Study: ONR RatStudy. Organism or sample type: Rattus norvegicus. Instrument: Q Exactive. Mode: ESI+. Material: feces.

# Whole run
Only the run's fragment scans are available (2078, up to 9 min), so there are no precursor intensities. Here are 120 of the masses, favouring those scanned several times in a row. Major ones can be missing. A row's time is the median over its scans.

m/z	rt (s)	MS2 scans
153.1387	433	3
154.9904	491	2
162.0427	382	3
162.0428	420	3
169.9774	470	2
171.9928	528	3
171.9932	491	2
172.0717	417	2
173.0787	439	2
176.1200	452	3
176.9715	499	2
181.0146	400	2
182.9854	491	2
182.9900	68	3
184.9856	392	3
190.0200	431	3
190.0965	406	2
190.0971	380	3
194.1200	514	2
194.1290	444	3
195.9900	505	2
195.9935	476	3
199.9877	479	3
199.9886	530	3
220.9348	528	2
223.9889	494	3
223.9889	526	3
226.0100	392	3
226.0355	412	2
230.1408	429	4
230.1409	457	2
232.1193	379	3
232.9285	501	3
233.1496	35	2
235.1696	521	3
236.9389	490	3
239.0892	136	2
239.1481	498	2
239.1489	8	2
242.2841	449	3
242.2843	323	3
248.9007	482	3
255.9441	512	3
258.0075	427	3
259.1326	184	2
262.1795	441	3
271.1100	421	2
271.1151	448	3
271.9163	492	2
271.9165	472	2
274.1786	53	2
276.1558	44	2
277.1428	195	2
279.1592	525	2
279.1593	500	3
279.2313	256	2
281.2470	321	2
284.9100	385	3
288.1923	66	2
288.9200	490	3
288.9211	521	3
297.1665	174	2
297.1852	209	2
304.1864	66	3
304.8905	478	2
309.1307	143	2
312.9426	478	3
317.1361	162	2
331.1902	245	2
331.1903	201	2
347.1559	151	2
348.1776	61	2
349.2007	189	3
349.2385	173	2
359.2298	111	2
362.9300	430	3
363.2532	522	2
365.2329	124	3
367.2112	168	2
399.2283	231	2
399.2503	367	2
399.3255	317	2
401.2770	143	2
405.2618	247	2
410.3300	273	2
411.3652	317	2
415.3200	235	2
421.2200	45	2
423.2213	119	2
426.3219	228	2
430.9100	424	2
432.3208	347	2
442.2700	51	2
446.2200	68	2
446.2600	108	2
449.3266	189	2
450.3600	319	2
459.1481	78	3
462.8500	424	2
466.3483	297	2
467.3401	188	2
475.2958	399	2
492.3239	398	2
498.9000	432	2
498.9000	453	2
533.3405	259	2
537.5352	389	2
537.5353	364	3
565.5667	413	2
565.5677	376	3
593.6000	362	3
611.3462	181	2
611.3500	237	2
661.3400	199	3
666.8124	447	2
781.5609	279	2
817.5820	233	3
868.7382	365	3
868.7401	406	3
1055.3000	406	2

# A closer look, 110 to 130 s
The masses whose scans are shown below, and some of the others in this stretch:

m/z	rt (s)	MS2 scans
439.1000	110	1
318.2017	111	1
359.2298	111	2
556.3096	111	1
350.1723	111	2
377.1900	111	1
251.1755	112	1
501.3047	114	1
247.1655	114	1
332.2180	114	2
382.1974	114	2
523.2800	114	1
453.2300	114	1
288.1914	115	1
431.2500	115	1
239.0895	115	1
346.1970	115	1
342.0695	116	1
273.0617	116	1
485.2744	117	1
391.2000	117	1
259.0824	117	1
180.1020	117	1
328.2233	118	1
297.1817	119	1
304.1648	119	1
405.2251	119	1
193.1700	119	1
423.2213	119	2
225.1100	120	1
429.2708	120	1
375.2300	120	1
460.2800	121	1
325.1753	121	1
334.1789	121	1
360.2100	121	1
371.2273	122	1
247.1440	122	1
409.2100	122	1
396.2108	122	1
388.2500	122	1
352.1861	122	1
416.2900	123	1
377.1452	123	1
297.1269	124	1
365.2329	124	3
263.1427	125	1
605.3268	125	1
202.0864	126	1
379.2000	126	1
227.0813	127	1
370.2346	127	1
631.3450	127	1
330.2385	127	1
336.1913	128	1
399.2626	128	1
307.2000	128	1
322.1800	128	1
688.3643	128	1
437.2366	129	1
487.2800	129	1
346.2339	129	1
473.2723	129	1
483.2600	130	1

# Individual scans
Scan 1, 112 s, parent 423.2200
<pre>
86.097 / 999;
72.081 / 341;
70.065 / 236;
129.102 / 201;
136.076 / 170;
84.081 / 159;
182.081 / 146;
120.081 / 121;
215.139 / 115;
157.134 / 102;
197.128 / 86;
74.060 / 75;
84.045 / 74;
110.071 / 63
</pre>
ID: Peaks explained: 86.097 C5H12N+, 72.081 C4H10N+. [M+H]+ of C20H30N4O6; a weak lead is Ile-Gln-Tyr, CCC(C)C(N)C(=O)NC(CCC(N)=O)C(=O)NC(Cc1ccc(O)cc1)C(=O)O or something close to it. (p = 0.51).
Ranked candidates for C20H30N4O6 [M+H]+: Ile-Gln-Tyr, CCC(C)C(N)C(=O)NC(CCC(N)=O)C(=O)NC(Cc1ccc(O)cc1)C(=O)O: 0.22; Leu-Gln-Tyr, CC(C)CC(N)C(=O)NC(CCC(N)=O)C(=O)NC(Cc1ccc(O)cc1)C(=O)O: 0.04; other: 0.74

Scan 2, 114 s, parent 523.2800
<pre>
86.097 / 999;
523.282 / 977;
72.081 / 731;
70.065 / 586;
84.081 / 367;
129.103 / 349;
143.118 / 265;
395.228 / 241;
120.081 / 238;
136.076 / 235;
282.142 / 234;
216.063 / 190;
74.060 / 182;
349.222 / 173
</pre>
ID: Tentative formulas, best first: C30H39N2O6+, score 0.22. Low-mass fragments fit 129.103 C6H13N2O+, 86.097 C5H12N+, 84.081 C5H10N+, 72.081 C4H10N+, 70.065 C4H8N+.

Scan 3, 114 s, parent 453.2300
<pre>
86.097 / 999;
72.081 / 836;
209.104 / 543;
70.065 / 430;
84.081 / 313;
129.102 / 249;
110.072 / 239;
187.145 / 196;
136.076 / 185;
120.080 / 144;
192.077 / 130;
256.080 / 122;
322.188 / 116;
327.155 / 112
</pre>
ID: Low-mass fragments fit 120.080 C8H10N+, 86.097 C5H12N+, 84.081 C5H10N+, 72.081 C4H10N+, 70.065 C4H8N+.

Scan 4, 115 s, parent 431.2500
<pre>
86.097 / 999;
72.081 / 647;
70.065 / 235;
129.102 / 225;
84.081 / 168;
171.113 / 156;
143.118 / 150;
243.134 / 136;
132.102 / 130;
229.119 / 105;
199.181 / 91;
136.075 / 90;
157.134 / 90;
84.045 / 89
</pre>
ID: Peaks explained: 171.113 C8H15N2O2+, 129.102 C6H13N2O+, 86.097 C5H12N+, 84.081 C5H10N+, 72.081 C4H10N+, 70.065 C4H8N+. [M+H]+ of C19H34N4O7; a weak lead is CCC(C)C(N)C(=O)NC(C)C(=O)NC(C(=O)NC(CCC(=O)O)C(=O)O)C(C)C or something close to it. (p = 0.51)

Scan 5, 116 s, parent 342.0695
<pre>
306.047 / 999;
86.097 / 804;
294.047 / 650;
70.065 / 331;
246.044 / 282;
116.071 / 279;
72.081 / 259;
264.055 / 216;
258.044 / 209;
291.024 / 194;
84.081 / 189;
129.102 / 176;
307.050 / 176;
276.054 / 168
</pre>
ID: Neutral losses: 2 H2O to 306.047. Low-mass fragments fit 116.071 C5H10NO2+, 86.097 C5H12N+, 84.081 C5H10N+, 72.081 C4H10N+, 70.065 C4H8N+.

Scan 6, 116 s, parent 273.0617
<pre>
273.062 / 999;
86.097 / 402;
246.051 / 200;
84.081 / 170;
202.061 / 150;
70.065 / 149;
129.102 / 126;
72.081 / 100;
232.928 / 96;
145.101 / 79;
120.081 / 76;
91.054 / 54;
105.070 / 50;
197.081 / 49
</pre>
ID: Assigned product ions: 246.051 C11H8N3O4+, 202.061 C10H8N3O2+. Likely formula C12H8N4O4 ([M+H]+, ion C12H9N4O4+).

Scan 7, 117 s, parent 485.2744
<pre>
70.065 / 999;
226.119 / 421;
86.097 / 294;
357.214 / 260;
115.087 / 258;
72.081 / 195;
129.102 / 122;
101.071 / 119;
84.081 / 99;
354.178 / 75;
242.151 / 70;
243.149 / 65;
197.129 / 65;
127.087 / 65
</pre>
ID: Assigned ions: 226.119 C10H16N3O3+, 86.097 C5H12N+, 70.065 C4H8N+. Likely formula C21H36N6O7 ([M+H]+, ion C21H37N6O7+). (p = 0.95) Class: Polypeptides.

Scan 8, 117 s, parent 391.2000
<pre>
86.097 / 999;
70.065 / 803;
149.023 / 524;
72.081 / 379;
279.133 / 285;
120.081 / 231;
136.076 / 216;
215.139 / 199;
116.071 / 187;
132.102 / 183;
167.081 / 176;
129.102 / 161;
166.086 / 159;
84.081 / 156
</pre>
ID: Tentative composition C19H27N4O5+. Another ion of the same compound would help confirm this. (p = 0.71)

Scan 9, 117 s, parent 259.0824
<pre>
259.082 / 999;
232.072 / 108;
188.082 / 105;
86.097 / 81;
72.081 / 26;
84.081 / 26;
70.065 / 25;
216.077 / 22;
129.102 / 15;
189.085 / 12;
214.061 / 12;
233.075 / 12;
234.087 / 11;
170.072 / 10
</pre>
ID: Assigned ions: 232.072 C11H10N3O3+, 216.077 C11H10N3O2+, 188.082 C10H10N3O+. Likely formula C12H10N4O3 ([M+H]+, ion C12H11N4O3+). (p = 0.84).
Ranked candidates for C12H10N4O3 [M+H]+: 11-hydroxylumichrome, Cc1cc2nc3[nH]c(=O)[nH]c(=O)c3nc2cc1CO: 0.17; 8-methoxy-7-methyl-1H-benzo[g]pteridine-2,4-dione, COc1cc2nc3[nH]c(=O)[nH]c(=O)c3nc2cc1C: 0.04; 8-(hydroxymethyl)-7-methyl-1H-benzo[g]pteridine-2,4-dione, Cc1cc2nc3c(=O)[nH]c(=O)nc-3[nH]c2cc1CO (in silico): 0.03; other: 0.76

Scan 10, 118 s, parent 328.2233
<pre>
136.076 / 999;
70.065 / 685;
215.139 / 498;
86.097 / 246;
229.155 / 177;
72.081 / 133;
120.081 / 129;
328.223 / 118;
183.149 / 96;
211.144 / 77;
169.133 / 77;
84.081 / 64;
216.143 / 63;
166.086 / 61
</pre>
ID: Assigned ions: 215.139 C10H19N2O3+, 136.076 C8H10NO+, 70.065 C4H8N+. [M+H]+ of C16H29N3O4; a weak lead is Ile-Pro-Val, CCC(C)C(N)C(=O)N1CCCC1C(=O)NC(C(=O)O)C(C)C or something close to it. (p = 0.52)

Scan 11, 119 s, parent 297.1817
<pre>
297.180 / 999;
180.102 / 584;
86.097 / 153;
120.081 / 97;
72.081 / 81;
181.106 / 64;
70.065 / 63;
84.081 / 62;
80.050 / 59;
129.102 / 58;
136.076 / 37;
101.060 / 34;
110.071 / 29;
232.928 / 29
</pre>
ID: Tentative composition C15H25N2O4+. This spectrum alone may not be enough to confirm it. (p = 0.54)

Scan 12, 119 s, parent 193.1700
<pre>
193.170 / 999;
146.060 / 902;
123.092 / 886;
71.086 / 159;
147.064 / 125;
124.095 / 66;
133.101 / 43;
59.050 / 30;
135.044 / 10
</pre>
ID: Assigned ions: 133.101 C10H13+, 123.092 C7H11N2+, 71.086 C5H11+. Ion formula C12H21N2+; adduct and structure open. (p = 0.98)

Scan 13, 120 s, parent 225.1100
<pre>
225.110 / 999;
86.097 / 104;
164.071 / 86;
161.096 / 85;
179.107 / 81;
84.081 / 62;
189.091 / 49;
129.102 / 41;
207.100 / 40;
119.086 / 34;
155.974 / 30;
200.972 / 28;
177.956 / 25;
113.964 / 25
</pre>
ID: Neutral losses: H2O to 207.100. Low-mass fragments fit 86.097 C5H12N+, 84.081 C5H10N+.

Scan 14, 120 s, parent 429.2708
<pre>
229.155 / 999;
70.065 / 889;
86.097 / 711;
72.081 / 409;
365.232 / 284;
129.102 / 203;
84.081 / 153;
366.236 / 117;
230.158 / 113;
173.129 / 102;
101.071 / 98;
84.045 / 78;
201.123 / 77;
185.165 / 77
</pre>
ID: Peaks explained: 229.155 C11H21N2O3+, 86.097 C5H12N+, 72.081 C4H10N+, 70.065 C4H8N+. Likely formula C20H36N4O6 ([M+H]+, ion C20H37N4O6+). (p = 0.96).
Ranked candidates for C20H36N4O6 [M+H]+: CCC(C)C(NC(=O)C1CCCN1C(=O)C(NC(=O)C(N)C(C)O)C(C)C)C(=O)O (in silico): 0.09; CC(C)CC(NC(=O)C1CCCN1C(=O)C(NC(=O)C(N)C(C)O)C(C)C)C(=O)O (in silico): 0.03; other: 0.88

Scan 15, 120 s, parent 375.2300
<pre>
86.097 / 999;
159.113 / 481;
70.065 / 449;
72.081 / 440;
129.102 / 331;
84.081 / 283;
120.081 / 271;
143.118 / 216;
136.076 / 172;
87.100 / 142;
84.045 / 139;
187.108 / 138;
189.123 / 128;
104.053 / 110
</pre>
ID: Tentative formulas, best first: C18H35N2O4S+, score 0.13. Low-mass fragments fit 120.081 C8H10N+, 86.097 C5H12N+, 84.081 C5H10N+, 72.081 C4H10N+, 70.065 C4H8N+.

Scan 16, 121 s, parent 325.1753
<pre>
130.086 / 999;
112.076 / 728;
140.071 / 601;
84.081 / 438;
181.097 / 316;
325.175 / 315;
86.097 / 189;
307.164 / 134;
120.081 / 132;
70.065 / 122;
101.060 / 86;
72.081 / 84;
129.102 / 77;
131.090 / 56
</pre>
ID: Fragments: 140.071 C7H10NO2+, 130.086 C6H12NO2+, 112.076 C6H10NO+. Tentative composition C16H25N2O5+. (p = 0.63)

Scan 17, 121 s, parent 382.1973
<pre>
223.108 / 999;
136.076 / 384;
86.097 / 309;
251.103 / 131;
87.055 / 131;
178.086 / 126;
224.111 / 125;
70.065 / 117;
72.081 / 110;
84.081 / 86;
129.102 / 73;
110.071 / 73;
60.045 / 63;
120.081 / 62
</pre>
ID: Assigned ions: 251.103 C12H15N2O4+, 223.108 C11H15N2O3+, 136.076 C8H10NO+, 86.097 C5H12N+. [M+H]+ of C18H27N3O6; a weak lead is Ser-Tyr-Ile, CCC(C)C(NC(=O)C(Cc1ccc(O)cc1)NC(=O)C(N)CO)C(=O)O or something close to it. (p = 0.52). Class: Polypeptides.
Ranked candidates for C18H27N3O6 [M+H]+: Ser-Tyr-Ile, CCC(C)C(NC(=O)C(Cc1ccc(O)cc1)NC(=O)C(N)CO)C(=O)O: 0.18; Ser-Tyr-Leu, CC(C)CC(NC(=O)C(Cc1ccc(O)cc1)NC(=O)C(N)CO)C(=O)O: 0.13; other: 0.69

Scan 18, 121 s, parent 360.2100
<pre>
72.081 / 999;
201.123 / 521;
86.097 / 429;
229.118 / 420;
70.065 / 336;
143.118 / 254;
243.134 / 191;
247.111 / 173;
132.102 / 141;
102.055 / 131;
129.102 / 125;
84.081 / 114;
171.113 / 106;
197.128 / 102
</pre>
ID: Fragment formulas: 201.123 C9H17N2O3+, 72.081 C4H10N+. Likely formula C16H29N3O6 ([M+H]+, ion C16H30N3O6+). (p = 0.97).
Ranked candidates for C16H29N3O6 [M+H]+: Val-Glu-Ile, CCC(C)C(NC(=O)C(CCC(=O)O)NC(=O)C(N)C(C)C)C(=O)O: 0.07; Glu-Val-Ile, CCC(C)C(NC(=O)C(NC(=O)C(N)CCC(=O)O)C(C)C)C(=O)O: 0.03; other: 0.90

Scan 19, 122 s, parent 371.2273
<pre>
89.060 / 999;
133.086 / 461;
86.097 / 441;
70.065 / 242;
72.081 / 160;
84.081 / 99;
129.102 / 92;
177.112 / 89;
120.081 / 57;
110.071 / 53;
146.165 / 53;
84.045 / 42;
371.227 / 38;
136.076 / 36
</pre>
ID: Low-mass fragments fit 89.060 C4H9O2+, 86.097 C5H12N+, 84.081 C5H10N+, 72.081 C4H10N+, 70.065 C4H8N+.

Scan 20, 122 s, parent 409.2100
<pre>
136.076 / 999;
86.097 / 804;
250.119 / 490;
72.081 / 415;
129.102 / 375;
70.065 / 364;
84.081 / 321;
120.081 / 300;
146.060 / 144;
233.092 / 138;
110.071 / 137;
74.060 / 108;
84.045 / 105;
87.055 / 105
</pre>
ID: Likely formula C19H28N4O6 ([M+H]+, ion C19H29N4O6+). (p = 0.90). Class: Polypeptides. This scan alone may not settle the call.
Ranked candidates for C19H28N4O6 [M+H]+: Asn-Tyr-Ile, CCC(C)C(NC(=O)C(Cc1ccc(O)cc1)NC(=O)C(N)CC(N)=O)C(=O)O: 0.08; Asn-Tyr-Leu, CC(C)CC(NC(=O)C(Cc1ccc(O)cc1)NC(=O)C(N)CC(N)=O)C(=O)O: 0.06; other: 0.86

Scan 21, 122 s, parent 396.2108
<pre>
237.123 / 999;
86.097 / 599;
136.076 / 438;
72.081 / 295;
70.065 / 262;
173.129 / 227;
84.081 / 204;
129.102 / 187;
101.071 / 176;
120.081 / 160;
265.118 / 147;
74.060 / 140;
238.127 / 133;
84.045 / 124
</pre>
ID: Assigned ions: 237.123 C12H17N2O3+, 173.129 C8H17N2O2+, 136.076 C8H10NO+, 86.097 C5H12N+, 72.081 C4H10N+, 70.065 C4H8N+. [M+H]+ of C19H29N3O6; a weak lead is Thr-Tyr-Ile, CCC(C)C(NC(=O)C(Cc1ccc(O)cc1)NC(=O)C(N)C(C)O)C(=O)O or something close to it. (p = 0.52)

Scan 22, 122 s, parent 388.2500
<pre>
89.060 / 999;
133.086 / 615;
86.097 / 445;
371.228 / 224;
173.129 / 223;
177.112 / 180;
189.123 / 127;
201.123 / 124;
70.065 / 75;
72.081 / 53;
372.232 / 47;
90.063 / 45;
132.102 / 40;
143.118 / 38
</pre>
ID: Low-mass fragments fit 89.060 C4H9O2+, 86.097 C5H12N+, 72.081 C4H10N+, 70.065 C4H8N+.

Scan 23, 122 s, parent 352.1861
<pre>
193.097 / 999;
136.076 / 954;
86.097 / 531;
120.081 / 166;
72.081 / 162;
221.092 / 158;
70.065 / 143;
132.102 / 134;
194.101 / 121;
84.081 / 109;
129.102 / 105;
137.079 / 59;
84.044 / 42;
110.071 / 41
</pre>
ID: Assigned ions: 221.092 C11H13N2O3+, 193.097 C10H13N2O2+, 136.076 C8H10NO+, 120.081 C8H10N+, 86.097 C5H12N+, 72.081 C4H10N+. [M+H]+ of C17H25N3O5; a weak lead is Gly-Tyr-Ile, CCC(C)C(NC(=O)C(Cc1ccc(O)cc1)NC(=O)CN)C(=O)O or something close to it. (p = 0.52).
Ranked candidates for C17H25N3O5 [M+H]+: Gly-Tyr-Ile, CCC(C)C(NC(=O)C(Cc1ccc(O)cc1)NC(=O)CN)C(=O)O: 0.08; Gly-Tyr-Leu, CC(C)CC(NC(=O)C(Cc1ccc(O)cc1)NC(=O)CN)C(=O)O: 0.05; Gly-Leu-Tyr, CC(C)CC(NC(=O)CN)C(=O)NC(Cc1ccc(O)cc1)C(=O)O: 0.04; other: 0.83

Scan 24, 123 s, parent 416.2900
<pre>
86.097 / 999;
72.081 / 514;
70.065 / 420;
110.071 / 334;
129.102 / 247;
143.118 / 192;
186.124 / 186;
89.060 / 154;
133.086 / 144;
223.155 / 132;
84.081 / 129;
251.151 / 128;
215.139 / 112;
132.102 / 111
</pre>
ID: Low-mass fragments fit 89.060 C4H9O2+, 86.097 C5H12N+, 84.081 C5H10N+, 72.081 C4H10N+, 70.065 C4H8N+.

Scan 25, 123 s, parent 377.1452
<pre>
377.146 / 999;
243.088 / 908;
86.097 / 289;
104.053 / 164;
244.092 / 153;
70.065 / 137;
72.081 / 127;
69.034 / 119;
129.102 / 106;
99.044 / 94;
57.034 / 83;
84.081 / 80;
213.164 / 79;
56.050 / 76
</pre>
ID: Assigned product ions: 86.097 C5H12N+, 72.081 C4H10N+, 70.065 C4H8N+. [M+H]+ of C17H20N4O6; best candidate, uncertain: Riboflavin, Cc1cc2nc3c(=O)[nH]c(=O)nc-3n(CC(O)C(O)C(O)CO)c2cc1C. (p = 0.67). Class: Pteridines and derivatives.
Ranked candidates for C17H20N4O6 [M+H]+: Riboflavin, Cc1cc2nc3c(=O)[nH]c(=O)nc-3n(CC(O)C(O)C(O)CO)c2cc1C: 0.67; Cc1cc2nc(-c3nnco3)c(=O)n(CC(O)C(O)C(O)CO)c2cc1C: 0.08; Cc1cccc2c1nc1c(=O)n(C)c(=O)nc-1n2CC(O)C(O)C(O)CO: 0.07; Cc1cc2nc3[nH]c(=O)n(CC(O)C(O)C(O)CO)c(=O)c3nc2cc1C: 0.06; other: 0.12

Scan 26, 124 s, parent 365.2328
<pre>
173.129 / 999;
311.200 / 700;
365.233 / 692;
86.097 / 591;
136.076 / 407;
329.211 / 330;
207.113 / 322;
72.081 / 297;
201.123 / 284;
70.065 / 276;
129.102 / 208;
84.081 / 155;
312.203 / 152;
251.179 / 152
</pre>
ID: Neutral losses: 2 H2O to 329.211, 3 H2O to 311.200. Low-mass fragments fit 86.097 C5H12N+, 84.081 C5H10N+, 72.081 C4H10N+, 70.065 C4H8N+.

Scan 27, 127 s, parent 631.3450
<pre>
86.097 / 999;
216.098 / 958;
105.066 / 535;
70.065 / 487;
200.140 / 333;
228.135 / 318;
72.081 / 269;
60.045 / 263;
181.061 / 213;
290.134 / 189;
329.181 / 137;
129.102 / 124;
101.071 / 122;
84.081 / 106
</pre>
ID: Assigned ions: 200.140 C9H18N3O2+, 105.066 C3H9N2O2+, 86.097 C5H12N+, 70.065 C4H8N+. Likely formula C26H46N8O10 ([M+H]+, ion C26H47N8O10+). (p = 0.93)

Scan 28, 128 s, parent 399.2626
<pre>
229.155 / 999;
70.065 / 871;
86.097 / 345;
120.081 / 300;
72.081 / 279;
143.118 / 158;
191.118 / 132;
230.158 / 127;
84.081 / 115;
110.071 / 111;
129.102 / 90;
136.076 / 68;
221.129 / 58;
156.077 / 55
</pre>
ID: [M+H]+ of C19H34N4O5; a weak lead is CCC(C)C(NC(=O)C1CCCN1C(=O)C(NC(=O)C(C)N)C(C)C)C(=O)O or something close to it. (p = 0.52).
Ranked candidates for C19H34N4O5 [M+H]+: CCC(C)C(NC(=O)C1CCCN1C(=O)C(NC(=O)C(C)N)C(C)C)C(=O)O: 0.12; CCC(C)C(NC(=O)C1CCCN1C(=O)C(C)NC(=O)C(N)C(C)C)C(=O)O (in silico): 0.04; other: 0.84

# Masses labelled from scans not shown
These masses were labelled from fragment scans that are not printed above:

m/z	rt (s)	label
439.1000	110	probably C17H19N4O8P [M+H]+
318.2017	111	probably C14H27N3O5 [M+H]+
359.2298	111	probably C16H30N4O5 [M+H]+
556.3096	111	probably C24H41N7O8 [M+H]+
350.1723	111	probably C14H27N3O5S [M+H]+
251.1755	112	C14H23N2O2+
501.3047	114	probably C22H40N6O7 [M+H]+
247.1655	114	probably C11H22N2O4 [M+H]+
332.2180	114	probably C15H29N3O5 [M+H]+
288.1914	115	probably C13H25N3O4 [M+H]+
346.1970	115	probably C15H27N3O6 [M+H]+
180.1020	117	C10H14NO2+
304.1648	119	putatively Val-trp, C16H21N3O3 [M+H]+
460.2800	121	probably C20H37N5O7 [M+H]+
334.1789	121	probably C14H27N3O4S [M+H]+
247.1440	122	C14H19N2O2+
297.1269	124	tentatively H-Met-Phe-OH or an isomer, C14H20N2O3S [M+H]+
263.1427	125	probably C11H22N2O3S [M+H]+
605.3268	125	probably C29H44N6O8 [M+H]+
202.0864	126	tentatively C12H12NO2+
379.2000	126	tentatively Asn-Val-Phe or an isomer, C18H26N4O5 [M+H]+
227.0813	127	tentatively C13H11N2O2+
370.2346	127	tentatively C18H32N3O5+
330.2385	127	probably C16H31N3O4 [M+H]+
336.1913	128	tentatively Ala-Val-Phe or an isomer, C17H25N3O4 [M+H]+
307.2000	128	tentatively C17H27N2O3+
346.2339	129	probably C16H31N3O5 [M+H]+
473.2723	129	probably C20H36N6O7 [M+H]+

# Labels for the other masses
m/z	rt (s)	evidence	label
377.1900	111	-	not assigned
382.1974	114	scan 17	tentatively Ser-Tyr-Ile or an isomer, C18H27N3O6 [M+H]+
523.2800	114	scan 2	not assigned
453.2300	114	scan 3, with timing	probably [M+Na]+ of the molecule that gives 431.2500 (C19H34N4O7)
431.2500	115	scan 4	tentatively CCC(C)C(N)C(=O)NC(C)C(=O)NC(C(=O)NC(CCC(=O)O)C(=O)O)C(C)C or an isomer, C19H34N4O7 [M+H]+
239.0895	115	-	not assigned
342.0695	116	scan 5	not assigned
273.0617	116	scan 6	probably C12H8N4O4 [M+H]+
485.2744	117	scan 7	probably C21H36N6O7 [M+H]+
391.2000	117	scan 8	tentatively C19H27N4O5+
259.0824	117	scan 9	probably C12H10N4O3 [M+H]+
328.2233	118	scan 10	tentatively Ile-Pro-Val or an isomer, C16H29N3O4 [M+H]+
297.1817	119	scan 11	tentatively C15H25N2O4+
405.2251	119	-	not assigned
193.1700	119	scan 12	C12H21N2+
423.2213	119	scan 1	tentatively Ile-Gln-Tyr or an isomer, C20H30N4O6 [M+H]+
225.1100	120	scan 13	not assigned
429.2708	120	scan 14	probably C20H36N4O6 [M+H]+
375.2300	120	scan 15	not assigned
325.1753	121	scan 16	tentatively C16H25N2O5+
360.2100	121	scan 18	probably C16H29N3O6 [M+H]+
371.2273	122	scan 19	not assigned
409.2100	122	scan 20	probably C19H28N4O6 [M+H]+
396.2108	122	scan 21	tentatively Thr-Tyr-Ile or an isomer, C19H29N3O6 [M+H]+
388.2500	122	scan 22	not assigned
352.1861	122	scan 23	tentatively Gly-Tyr-Ile or an isomer, C17H25N3O5 [M+H]+
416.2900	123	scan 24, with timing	probably [M+NH4]+ of the molecule that gives 399.2626 (C19H34N4O5)
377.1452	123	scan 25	tentatively Riboflavin, C17H20N4O6 [M+H]+
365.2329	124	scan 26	not assigned
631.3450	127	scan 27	probably C26H46N8O10 [M+H]+
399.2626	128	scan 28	tentatively CCC(C)C(NC(=O)C1CCCN1C(=O)C(NC(=O)C(C)N)C(C)C)C(=O)O or an isomer, C19H34N4O5 [M+H]+
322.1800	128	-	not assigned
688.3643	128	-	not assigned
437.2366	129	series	probably an ethoxylated polymer, in a series 44.026 Da apart in neutral mass
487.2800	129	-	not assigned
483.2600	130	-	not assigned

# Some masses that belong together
- At 115 s, 2 masses probably come from one molecule, tentatively CCC(C)C(N)C(=O)NC(C)C(=O)NC(C(=O)NC(CCC(=O)O)C(=O)O)C(C)C or an isomer (C19H34N4O7): 431.2500 [M+H]+ and 453.2300 [M+Na]+.
- At 128 s, 2 masses probably come from one molecule, tentatively CCC(C)C(NC(=O)C1CCCN1C(=O)C(NC(=O)C(C)N)C(C)C)C(=O)O or an isomer (C19H34N4O5): 399.2626 [M+H]+ and 416.2900 [M+NH4]+.